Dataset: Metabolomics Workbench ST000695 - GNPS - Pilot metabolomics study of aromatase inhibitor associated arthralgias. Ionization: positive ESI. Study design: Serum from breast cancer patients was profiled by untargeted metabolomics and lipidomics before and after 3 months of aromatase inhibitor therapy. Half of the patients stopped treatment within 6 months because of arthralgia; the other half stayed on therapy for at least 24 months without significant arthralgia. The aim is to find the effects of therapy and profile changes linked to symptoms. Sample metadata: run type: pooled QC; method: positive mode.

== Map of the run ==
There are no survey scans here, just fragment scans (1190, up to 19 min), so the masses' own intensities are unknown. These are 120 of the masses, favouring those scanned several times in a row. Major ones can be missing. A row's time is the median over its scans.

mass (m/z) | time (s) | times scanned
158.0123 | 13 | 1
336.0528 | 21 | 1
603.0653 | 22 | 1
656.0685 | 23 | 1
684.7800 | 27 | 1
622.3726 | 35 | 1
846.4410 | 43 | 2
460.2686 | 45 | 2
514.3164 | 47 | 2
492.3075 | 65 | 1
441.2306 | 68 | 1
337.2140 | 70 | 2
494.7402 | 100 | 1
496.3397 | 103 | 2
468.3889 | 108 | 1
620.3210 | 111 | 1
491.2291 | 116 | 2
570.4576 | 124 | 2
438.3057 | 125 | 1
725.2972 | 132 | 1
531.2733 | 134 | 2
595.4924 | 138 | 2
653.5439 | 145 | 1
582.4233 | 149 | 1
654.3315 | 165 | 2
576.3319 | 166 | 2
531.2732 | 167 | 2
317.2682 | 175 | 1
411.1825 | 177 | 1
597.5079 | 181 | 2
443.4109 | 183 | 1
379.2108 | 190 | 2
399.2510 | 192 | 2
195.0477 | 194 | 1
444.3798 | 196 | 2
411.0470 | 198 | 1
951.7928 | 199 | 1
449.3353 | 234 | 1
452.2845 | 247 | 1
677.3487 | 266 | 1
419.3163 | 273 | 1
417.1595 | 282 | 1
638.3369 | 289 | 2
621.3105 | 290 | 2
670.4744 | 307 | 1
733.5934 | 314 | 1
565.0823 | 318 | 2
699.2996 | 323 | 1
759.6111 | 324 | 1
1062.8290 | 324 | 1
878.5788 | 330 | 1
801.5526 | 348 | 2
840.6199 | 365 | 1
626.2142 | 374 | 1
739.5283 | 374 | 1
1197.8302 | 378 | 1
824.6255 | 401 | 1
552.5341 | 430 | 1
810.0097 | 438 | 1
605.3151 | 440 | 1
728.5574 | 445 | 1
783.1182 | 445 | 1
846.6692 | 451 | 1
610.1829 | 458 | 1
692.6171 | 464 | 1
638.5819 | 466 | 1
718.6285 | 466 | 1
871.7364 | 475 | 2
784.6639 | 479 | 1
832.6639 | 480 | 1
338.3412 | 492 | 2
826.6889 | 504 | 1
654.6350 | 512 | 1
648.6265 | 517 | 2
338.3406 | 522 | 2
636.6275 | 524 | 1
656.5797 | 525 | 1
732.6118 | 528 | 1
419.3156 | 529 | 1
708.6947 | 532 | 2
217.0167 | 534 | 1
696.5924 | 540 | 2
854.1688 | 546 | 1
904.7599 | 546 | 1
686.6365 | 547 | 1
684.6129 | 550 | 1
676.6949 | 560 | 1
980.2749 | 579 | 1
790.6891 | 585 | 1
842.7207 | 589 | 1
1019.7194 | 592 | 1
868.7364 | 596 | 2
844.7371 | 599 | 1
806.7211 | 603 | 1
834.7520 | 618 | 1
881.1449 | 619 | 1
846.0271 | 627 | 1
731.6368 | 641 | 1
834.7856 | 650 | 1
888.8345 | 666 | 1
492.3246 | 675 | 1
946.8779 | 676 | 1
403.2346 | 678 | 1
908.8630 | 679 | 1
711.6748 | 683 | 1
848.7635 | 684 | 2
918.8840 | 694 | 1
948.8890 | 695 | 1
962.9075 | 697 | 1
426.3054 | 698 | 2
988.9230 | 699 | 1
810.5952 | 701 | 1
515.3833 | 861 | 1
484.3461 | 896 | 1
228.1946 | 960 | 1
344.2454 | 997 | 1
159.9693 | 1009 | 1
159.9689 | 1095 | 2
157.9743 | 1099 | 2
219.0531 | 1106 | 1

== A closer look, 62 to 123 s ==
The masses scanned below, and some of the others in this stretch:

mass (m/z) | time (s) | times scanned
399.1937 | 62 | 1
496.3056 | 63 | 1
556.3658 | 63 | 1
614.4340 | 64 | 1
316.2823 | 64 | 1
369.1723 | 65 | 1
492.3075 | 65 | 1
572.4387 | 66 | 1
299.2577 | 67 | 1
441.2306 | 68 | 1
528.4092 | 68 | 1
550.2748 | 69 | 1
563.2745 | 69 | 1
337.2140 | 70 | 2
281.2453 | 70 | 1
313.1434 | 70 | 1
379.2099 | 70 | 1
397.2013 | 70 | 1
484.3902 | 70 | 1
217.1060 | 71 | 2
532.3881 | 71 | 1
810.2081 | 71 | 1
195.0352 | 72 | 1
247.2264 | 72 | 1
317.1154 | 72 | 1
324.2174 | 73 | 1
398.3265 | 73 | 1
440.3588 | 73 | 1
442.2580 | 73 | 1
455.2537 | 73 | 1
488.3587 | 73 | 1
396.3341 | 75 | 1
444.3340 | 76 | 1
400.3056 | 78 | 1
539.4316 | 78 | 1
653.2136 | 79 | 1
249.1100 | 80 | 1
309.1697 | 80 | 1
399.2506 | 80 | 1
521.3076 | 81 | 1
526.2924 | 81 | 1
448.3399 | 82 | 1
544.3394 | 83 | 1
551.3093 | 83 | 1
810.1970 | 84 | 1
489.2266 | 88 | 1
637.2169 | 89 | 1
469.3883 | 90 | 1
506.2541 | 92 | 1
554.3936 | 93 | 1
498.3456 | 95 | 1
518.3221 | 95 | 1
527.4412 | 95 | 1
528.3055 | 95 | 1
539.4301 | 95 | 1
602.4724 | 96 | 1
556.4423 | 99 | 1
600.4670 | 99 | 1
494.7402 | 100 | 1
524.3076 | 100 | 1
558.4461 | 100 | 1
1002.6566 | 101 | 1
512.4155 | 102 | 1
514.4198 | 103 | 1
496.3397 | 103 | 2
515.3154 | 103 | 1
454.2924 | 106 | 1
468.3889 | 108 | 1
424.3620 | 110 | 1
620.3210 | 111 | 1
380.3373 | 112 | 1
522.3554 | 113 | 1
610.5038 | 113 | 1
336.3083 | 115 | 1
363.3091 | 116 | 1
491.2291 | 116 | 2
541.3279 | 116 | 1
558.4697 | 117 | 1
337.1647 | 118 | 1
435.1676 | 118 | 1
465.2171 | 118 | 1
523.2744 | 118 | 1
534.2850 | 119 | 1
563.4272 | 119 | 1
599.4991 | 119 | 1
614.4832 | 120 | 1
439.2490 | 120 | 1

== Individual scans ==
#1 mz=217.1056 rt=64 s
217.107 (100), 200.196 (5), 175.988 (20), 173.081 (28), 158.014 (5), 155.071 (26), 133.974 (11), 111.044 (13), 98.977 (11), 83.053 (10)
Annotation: [M+H]+ of C10H16O5; best candidate, uncertain: Lactone G (AA-DEG), O=C1CCCCC(=O)OCCOCCO1.

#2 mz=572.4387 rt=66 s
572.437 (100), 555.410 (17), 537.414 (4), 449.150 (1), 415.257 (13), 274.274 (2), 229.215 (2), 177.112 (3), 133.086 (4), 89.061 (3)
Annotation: [M+NH4]+ of C28H58O10; a weak lead is CCCCCCCCCCOCCOCCOCCOCCOCCOCCOCCOCCOCCO or something close to it.
Peak formulas, by exact mass: 89.061 = C4H9O2+ | 133.086 = C6H13O3+ | 177.112 = C8H17O4+ | 274.274 = C16H36NO2+ | 555.410 = C28H59O10+ | 572.437 = C28H62NO10+ precursor

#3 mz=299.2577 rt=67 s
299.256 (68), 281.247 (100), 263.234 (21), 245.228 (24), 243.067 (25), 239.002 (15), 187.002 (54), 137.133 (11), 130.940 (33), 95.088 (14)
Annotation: The ion is C18H35O3+. This scan alone may not settle the call.

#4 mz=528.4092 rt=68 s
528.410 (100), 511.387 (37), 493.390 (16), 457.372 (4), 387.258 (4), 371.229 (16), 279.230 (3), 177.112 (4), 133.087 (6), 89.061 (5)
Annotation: [M+NH4]+ of C26H54O9; a weak lead is CCCCCCCCCCOCCOCCOCCOCCOCCOCCOCCOCCO or something close to it. This scan alone may not settle the call.
Peak formulas, by exact mass: 89.061 = C4H9O2+ | 177.112 = C8H17O4+ | 371.229 = C16H35O9+ | 511.387 = C26H55O9+ | 528.410 = C26H58NO9+ precursor

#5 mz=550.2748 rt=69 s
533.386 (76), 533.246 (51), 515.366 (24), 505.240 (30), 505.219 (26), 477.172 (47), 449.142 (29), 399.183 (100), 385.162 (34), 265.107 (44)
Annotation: Neutral losses: C2H7N to 505.219.

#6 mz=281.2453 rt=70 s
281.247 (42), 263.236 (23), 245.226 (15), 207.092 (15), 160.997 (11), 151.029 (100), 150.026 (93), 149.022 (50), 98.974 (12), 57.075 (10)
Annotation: Tentative composition C18H33O2+. This scan alone may not settle the call. Much of the strong signal is not assigned to this ion.

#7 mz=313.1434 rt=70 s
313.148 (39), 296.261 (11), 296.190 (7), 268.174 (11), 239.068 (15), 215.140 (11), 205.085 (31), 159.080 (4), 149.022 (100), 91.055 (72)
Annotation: The ion is C19H21O4+. This scan alone may not settle the call.

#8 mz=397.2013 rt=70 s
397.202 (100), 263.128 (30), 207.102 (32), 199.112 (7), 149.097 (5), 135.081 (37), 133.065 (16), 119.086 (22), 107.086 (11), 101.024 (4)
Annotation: Tentative composition C24H29O5+.
Structure candidates for C24H30O6 [M+H-H2O]+, most likely first: Dimethyldibenzylidene sorbitol, Cc1ccc(C2OC3COC(c4ccc(C)c(C)c4)OC3C(C(O)CO)O2)cc1C: 0.10 | Cc1cc(C)cc(C2OC3COC(c4cc(C)cc(C)c4)OC3C(C(O)CO)O2)c1: 0.03 | not listed: 0.87
Peak formulas, by exact mass: 101.024 = C4H5O3+ | 107.086 = C8H11+ | 119.086 = C9H11+ | 133.065 = C9H9O+ | 135.081 = C9H11O+ | 149.097 = C10H13O+ | 199.112 = C14H15O+ | 207.102 = C12H15O3+ | 263.128 = C15H19O4+ | 397.202 = C24H29O5+ precursor

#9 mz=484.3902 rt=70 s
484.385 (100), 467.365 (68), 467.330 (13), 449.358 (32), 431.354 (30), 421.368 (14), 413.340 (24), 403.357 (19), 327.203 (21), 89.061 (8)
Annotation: Neutral losses: NH3 to 467.365. Low-mass fragments fit 89.061 C4H9O2+.

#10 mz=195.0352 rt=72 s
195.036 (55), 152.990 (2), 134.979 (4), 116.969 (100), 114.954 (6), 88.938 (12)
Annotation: Likely inorganic or metal-containing ion.

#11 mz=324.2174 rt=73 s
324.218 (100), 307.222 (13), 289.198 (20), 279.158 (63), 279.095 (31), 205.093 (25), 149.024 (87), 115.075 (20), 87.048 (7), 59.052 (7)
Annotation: Likely Dipentyl phthalate, CCCCCOC(=O)c1ccccc1C(=O)OCCCCC or a close isomer (C18H26O4, [M+NH4]+).
Structure candidates, most likely first: Dipentyl phthalate, CCCCCOC(=O)c1ccccc1C(=O)OCCCCC as [M+NH4]+: 0.38 | CCCCCC(O)C=CCN(C)CC(O)c1ccc(O)c(O)c1 as [M+H]+: 0.08 | not listed: 0.54
Peak formulas, by exact mass: 115.075 = C6H11O2+ | 149.024 = C8H5O3+ | 279.158 = C16H23O4+ | 324.218 = C18H30NO4+ precursor

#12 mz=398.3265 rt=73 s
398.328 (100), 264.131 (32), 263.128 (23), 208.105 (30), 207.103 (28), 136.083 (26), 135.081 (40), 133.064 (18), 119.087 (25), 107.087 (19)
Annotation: Tentative composition C23H44NO4+.

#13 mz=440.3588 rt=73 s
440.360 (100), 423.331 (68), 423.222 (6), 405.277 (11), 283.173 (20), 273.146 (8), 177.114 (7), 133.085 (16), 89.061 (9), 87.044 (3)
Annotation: Ion C22H50NO7+, likely [M+NH4]+ of C22H46O7; structure open. This scan alone may not settle the call.
Structure candidates for C22H46O7 [M+NH4]+, most likely first: CCCCCCCCCCOCCOCCOCCOCCOCCOCCO: 0.45 | CC(C)CCCCCCCOCCOCCOCCOCCOCCOCCO: 0.03 | CCCCCC(CCC)COCCOCCOCCOCCOCCOCCO: 0.03 | not listed: 0.49
Peak formulas, by exact mass: 87.044 = C4H7O2+ | 133.085 = C6H13O3+ | 423.331 = C22H47O7+ | 440.360 = C22H50NO7+ precursor

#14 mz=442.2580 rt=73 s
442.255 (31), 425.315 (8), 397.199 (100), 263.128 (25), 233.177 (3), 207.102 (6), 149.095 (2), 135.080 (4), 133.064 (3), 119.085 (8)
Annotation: Tentative composition C26H36NO5+.
Peak formulas, by exact mass: 119.085 = C9H11+ | 135.080 = C9H11O+ | 207.102 = C12H15O3+ | 263.128 = C15H19O4+ | 397.199 = C24H29O5+ | 442.255 = C26H36NO5+ precursor

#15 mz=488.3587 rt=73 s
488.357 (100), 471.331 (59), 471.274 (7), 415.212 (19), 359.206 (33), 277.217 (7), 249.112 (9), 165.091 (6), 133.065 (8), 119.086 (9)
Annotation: Likely CC(C)(C)CC(C)(C)c1ccc(OCCOCCOCCOCCOCCOCCO)cc1 (C26H46O7, [M+NH4]+).
Structure candidates for C26H46O7 [M+NH4]+, most likely first: CC(C)(C)CC(C)(C)c1ccc(OCCOCCOCCOCCOCCOCCO)cc1: 0.76 | not listed: 0.24
Peak formulas, by exact mass: 119.086 = C9H11+ | 133.065 = C9H9O+ | 165.091 = C10H13O2+ | 249.112 = C14H17O4+ | 359.206 = C18H31O7+ (*c1ccc(OCCOCCOCCOCCOCCOCCO)cc1) | 471.331 = C26H47O7+ | 488.357 = C26H50NO7+ precursor

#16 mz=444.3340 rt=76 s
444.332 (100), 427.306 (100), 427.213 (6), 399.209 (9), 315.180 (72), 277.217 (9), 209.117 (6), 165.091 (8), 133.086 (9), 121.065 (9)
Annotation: Likely CC(C)(C)CC(C)(C)c1ccc(OCCOCCOCCOCCOCCO)cc1 (C24H42O6, [M+NH4]+).
Structure candidates for C24H42O6 [M+NH4]+, most likely first: CC(C)(C)CC(C)(C)c1ccc(OCCOCCOCCOCCOCCO)cc1: 0.73 | CCCCCC(C)(C)c1ccc(OCCOCCOCCOCCOCCO)cc1: 0.05 | not listed: 0.22
Peak formulas, by exact mass: 121.065 = C8H9O+ | 165.091 = C10H13O2+ | 209.117 = C12H17O3+ | 315.180 = C16H27O6+ (*c1ccc(OCCOCCOCCOCCOCCO)cc1) | 427.306 = C24H43O6+ | 444.332 = C24H46NO6+ precursor

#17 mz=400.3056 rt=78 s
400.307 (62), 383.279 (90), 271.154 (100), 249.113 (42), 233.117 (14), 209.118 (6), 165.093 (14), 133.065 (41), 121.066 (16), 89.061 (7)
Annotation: [M+NH4]+ of C22H38O5; best candidate, uncertain: Triton X-45(n=4), CC(C)(C)CC(C)(C)c1ccc(OCCOCCOCCOCCO)cc1.
Structure candidates for C22H38O5 [M+NH4]+, most likely first: Triton X-45(n=4), CC(C)(C)CC(C)(C)c1ccc(OCCOCCOCCOCCO)cc1: 0.56 | CCCCCC(C)(C)c1ccc(OCCOCCOCCOCCO)cc1: 0.03 | not listed: 0.41
Peak formulas, by exact mass: 121.066 = C8H9O+ | 133.065 = C9H9O+ | 209.118 = C12H17O3+ | 271.154 = C14H23O5+ | 383.279 = C22H39O5+ | 400.307 = C22H42NO5+ precursor

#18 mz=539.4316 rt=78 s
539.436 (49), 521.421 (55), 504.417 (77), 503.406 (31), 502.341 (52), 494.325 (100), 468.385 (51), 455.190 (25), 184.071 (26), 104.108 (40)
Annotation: Neutral losses: H2O to 521.421. Low-mass fragments fit 104.108 C5H14NO+. Possible markers: 104.108 (choline).

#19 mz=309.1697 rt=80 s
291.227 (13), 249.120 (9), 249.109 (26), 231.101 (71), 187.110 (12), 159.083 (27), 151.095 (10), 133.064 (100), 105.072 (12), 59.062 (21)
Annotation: Tentative composition C17H25O5+. This scan alone may not settle the call.
Peak formulas, by exact mass: 133.064 = C9H9O+ | 231.101 = C14H15O3+

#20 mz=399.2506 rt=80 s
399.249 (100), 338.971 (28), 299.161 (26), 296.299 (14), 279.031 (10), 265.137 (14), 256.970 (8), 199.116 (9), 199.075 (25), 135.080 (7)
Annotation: The ion is C18H40O7P+.

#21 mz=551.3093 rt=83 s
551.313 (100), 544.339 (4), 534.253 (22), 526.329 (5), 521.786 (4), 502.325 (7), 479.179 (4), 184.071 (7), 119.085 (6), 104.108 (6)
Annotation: Low-mass fragments fit 119.085 C9H11+, 104.108 C5H14NO+. Possible markers: 104.108 (choline).

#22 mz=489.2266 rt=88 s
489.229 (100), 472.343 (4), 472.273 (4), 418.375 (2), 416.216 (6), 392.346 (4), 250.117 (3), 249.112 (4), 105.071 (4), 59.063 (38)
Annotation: Low-mass fragments fit 105.071 C8H9+.

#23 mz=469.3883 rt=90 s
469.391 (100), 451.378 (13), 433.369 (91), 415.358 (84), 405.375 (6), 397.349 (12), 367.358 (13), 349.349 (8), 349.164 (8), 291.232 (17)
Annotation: Ion C28H53O5+, likely [M+H]+ of C28H52O5; structure open.
Peak formulas, by exact mass: 367.358 = C24H47O2+ | 397.349 = C28H45O+ | 405.375 = C27H49O2+ | 415.358 = C28H47O2+ | 433.369 = C28H49O3+ | 451.378 = C28H51O4+ | 469.391 = C28H53O5+ precursor

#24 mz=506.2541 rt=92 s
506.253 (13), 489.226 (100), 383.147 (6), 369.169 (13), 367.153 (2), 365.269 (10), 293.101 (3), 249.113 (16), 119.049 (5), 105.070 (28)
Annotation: Tentative composition C30H36NO6+.
Peak formulas, by exact mass: 105.070 = C8H9+ | 119.049 = C8H7O+ | 249.113 = C14H17O4+ | 369.169 = C22H25O5+ | 383.147 = C22H23O6+ | 489.226 = C30H33O6+ | 506.253 = C30H36NO6+ precursor

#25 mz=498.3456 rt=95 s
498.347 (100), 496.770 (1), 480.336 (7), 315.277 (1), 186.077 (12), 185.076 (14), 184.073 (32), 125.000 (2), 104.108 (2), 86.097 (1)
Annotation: The ion is C24H51NO7P+. Class: Glycerophospholipids. The selected precursor is its M+2 isotope peak.

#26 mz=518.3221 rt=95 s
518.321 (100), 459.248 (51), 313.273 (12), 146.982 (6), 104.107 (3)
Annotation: Tentatively the lipid LPC 16:0 (C24H50NO7P, [M+Na]+).
Peak formulas, by exact mass: 104.107 = C5H14NO+ | 146.982 = C2H5NaO4P+ | 313.273 = C19H37O3+ | 459.248 = C21H41NaO7P+ | 518.321 = C24H50NNaO7P+ precursor

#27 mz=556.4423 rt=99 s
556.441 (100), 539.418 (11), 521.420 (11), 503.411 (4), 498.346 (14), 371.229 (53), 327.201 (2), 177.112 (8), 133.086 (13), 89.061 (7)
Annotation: [M+NH4]+ of C28H58O9; a weak lead is Octaethylene glycol monododecyl ether, CCCCCCCCCCCCOCCOCCOCCOCCOCCOCCOCCOCCO or something close to it.
Peak formulas, by exact mass: 133.086 = C6H13O3+ | 177.112 = C8H17O4+ | 327.201 = C14H31O8+ | 371.229 = C16H35O9+ | 539.418 = C28H59O9+ | 556.441 = C28H62NO9+ precursor

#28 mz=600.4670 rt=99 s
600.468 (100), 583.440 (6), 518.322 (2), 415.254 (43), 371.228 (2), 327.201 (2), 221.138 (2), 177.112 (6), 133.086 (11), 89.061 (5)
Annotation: [M+NH4]+ of C30H62O10; a weak lead is Polidocanol, CCCCCCCCCCCCOCCOCCOCCOCCOCCOCCOCCOCCOCCO or something close to it.
Peak formulas, by exact mass: 89.061 = C4H9O2+ | 133.086 = C6H13O3+ | 177.112 = C8H17O4+ | 221.138 = C10H21O5+ | 371.228 = C16H35O9+ | 415.254 = C18H39O10+ | 583.440 = C30H63O10+ | 600.468 = C30H66NO10+ precursor

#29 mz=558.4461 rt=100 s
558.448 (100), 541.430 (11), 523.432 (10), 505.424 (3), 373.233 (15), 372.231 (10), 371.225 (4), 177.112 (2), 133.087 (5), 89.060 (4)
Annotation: Tentative composition C28H62NO9+. The selected precursor is its M+2 isotope peak.

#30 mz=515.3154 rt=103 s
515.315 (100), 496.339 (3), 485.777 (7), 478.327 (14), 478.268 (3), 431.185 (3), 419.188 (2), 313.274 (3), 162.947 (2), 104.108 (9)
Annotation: Low-mass fragments fit 104.108 C5H14NO+. Possible markers: 104.108 (choline).

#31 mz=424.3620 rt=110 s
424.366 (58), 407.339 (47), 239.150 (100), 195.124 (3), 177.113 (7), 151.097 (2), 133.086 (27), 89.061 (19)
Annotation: Likely Laureth-5, CCCCCCCCCCCCOCCOCCOCCOCCOCCO or a close isomer (C22H46O6, [M+NH4]+).
Peak formulas, by exact mass: 239.150 = C10H23O6+ | 407.339 = C22H47O6+ | 424.366 = C22H50NO6+ precursor

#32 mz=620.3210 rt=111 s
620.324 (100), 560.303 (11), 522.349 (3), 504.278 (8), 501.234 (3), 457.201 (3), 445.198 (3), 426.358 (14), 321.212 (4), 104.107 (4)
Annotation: Neutral losses: C2H4O2 to 560.303. Low-mass fragments fit 104.107 C5H14NO+. Possible markers: 104.107 (choline).

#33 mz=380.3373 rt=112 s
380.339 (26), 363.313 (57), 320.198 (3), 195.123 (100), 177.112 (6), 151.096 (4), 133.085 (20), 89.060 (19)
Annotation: Likely 3,6,9,12-Tetraoxatetracosan-1-ol, CCCCCCCCCCCCOCCOCCOCCOCCO or a close isomer (C20H42O5, [M+NH4]+).
Peak formulas, by exact mass: 195.123 = C8H19O5+ | 380.339 = C20H46NO5+ precursor

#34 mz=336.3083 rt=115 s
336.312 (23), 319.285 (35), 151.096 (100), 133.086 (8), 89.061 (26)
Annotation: Likely Triethylene Glycol Monododecyl Ether, CCCCCCCCCCCCOCCOCCOCCO or a close isomer (C18H38O4, [M+NH4]+). Class: Organooxygen compounds.
Peak formulas, by exact mass: 151.096 = C6H15O4+ | 319.285 = C18H39O4+ | 336.312 = C18H42NO4+ precursor

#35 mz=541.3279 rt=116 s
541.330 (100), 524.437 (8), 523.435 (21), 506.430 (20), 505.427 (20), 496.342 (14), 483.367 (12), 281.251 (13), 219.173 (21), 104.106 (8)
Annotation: Low-mass fragments fit 104.106 C5H14NO+. Possible markers: 104.106 (choline).

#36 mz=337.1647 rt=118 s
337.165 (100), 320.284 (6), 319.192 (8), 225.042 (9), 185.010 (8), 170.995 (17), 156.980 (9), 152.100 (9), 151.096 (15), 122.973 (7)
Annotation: No annotation.

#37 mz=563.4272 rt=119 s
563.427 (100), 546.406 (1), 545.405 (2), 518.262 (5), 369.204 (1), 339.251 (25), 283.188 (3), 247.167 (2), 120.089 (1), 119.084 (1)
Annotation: Tentative composition C32H60NaO6+. This ion alone may not settle the call.
Peak formulas, by exact mass: 247.167 = C14H24NaO2+ | 283.188 = C14H28NaO4+ | 339.251 = C18H36NaO4+ | 563.427 = C32H60NaO6+ precursor

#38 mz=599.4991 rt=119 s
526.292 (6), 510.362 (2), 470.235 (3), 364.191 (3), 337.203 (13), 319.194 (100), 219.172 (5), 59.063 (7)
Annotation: Tentative composition C34H67N2O6+. This ion alone may not settle the call.

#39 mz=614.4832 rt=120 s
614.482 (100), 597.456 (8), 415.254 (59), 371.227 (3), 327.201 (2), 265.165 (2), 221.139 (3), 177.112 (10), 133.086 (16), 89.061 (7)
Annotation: Ion C31H68NO10+, likely [M+NH4]+ of C31H64O10; structure open.
Structure candidates for C31H64O10 [M+NH4]+, most likely first: CCCCCCCCCCCCCOCCOCCOCCOCCOCCOCCOCCOCCOCCO: 0.05 | CCCCCCCC(CCCCC)OCCOCCOCCOCCOCCOCCOCCOCCOCCO: 0.05 | CCCCCCCCCCCC(C)OCCOCCOCCOCCOCCOCCOCCOCCOCCO (in silico): 0.03 | not listed: 0.87
Peak formulas, by exact mass: 89.061 = C4H9O2+ | 133.086 = C6H13O3+ | 177.112 = C8H17O4+ | 221.139 = C10H21O5+ | 371.227 = C16H35O9+ | 415.254 = C18H39O10+ | 597.456 = C31H65O10+ | 614.482 = C31H68NO10+ precursor

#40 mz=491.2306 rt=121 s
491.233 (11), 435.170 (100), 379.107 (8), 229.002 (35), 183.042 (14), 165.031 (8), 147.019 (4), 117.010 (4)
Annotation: Tentative composition C23H41O7P2+.
Peak formulas, by exact mass: 165.031 = C5H10O4P+ | 229.002 = C5H11O6P2+ | 379.107 = C15H25O7P2+ | 435.170 = C19H33O7P2+ | 491.233 = C23H41O7P2+ precursor

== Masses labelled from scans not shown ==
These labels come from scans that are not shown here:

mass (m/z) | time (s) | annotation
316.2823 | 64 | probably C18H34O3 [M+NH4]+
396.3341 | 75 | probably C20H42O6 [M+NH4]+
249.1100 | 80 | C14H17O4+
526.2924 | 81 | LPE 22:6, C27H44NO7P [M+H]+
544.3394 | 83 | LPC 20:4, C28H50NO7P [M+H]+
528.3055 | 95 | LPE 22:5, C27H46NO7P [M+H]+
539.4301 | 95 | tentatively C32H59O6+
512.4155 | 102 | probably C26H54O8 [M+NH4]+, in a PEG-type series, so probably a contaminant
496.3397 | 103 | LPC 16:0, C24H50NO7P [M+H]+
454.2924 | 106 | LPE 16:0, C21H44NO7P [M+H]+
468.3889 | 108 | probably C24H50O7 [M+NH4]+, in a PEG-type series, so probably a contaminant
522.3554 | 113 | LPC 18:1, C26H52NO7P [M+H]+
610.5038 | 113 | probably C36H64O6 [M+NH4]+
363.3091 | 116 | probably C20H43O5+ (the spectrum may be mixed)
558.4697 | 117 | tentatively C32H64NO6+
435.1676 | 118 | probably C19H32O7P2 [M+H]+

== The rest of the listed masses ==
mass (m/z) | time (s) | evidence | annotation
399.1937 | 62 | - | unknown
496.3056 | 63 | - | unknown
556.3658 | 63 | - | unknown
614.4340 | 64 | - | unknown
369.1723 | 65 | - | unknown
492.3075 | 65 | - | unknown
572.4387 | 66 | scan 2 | tentatively CCCCCCCCCCOCCOCCOCCOCCOCCOCCOCCOCCOCCO or an isomer, C28H58O10 [M+NH4]+, usually a lab contaminant
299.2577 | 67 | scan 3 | probably C18H35O3+
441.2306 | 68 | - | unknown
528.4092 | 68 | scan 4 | tentatively CCCCCCCCCCOCCOCCOCCOCCOCCOCCOCCOCCO or an isomer, C26H54O9 [M+NH4]+, usually a lab contaminant
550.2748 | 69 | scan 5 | unknown
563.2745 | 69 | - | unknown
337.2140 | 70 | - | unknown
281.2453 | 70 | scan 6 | tentatively C18H33O2+ (the spectrum may be mixed)
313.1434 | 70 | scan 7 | probably C19H21O4+
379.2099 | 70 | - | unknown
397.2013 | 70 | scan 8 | tentatively C24H29O5+
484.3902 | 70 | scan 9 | unknown
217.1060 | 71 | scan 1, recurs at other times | tentatively Lactone G (AA-DEG), C10H16O5 [M+H]+, usually a lab contaminant (perhaps background, or a peak's tail)
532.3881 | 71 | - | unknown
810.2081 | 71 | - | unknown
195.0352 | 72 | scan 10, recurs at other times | probably an inorganic or metal-containing ion (perhaps background, or a peak's tail)
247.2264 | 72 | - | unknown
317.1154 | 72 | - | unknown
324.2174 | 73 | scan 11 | likely Dipentyl phthalate or an isomer, C18H26O4 [M+NH4]+, usually a lab contaminant
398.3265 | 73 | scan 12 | tentatively C23H44NO4+
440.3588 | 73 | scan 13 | probably C22H46O7 [M+NH4]+
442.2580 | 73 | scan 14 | tentatively C26H36NO5+
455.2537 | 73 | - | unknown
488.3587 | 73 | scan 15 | likely CC(C)(C)CC(C)(C)c1ccc(OCCOCCOCCOCCOCCOCCO)cc1, C26H46O7 [M+NH4]+, usually a lab contaminant
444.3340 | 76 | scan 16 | likely CC(C)(C)CC(C)(C)c1ccc(OCCOCCOCCOCCOCCO)cc1, C24H42O6 [M+NH4]+, usually a lab contaminant
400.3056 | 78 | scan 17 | tentatively Triton X-45(n=4), C22H38O5 [M+NH4]+, usually a lab contaminant
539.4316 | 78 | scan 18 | unknown
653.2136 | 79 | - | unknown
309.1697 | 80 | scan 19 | tentatively C17H25O5+
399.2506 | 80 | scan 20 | probably C18H40O7P+
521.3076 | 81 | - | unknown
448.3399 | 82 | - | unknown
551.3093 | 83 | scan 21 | unknown
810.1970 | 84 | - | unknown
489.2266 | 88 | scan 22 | unknown
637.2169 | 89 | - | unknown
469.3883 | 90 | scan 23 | probably C28H52O5 [M+H]+
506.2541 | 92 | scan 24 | tentatively C30H36NO6+
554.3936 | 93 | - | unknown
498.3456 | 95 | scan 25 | perhaps an isotope peak of C24H51NO7P+
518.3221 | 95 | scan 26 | tentatively LPC 16:0, C24H50NO7P [M+Na]+
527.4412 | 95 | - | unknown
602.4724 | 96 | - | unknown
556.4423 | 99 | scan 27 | tentatively Octaethylene glycol monododecyl ether or an isomer, C28H58O9 [M+NH4]+, usually a lab contaminant
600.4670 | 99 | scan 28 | tentatively Polidocanol or an isomer, C30H62O10 [M+NH4]+, usually a lab contaminant
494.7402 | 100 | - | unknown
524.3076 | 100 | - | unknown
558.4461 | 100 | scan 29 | perhaps an isotope peak of C28H62NO9+
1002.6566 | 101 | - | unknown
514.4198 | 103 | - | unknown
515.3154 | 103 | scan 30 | unknown
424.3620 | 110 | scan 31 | likely Laureth-5 or an isomer, C22H46O6 [M+NH4]+, usually a lab contaminant
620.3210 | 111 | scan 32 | unknown
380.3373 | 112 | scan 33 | likely 3,6,9,12-Tetraoxatetracosan-1-ol or an isomer, C20H42O5 [M+NH4]+, usually a lab contaminant
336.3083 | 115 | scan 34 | likely Triethylene Glycol Monododecyl Ether or an isomer, C18H38O4 [M+NH4]+, usually a lab contaminant
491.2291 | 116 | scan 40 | tentatively C23H41O7P2+
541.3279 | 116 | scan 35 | unknown
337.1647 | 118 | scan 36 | unknown
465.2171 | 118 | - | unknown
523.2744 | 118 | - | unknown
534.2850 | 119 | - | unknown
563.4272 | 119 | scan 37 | tentatively C32H60NaO6+
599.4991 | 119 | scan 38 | tentatively C34H67N2O6+
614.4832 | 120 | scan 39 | probably C31H64O10 [M+NH4]+
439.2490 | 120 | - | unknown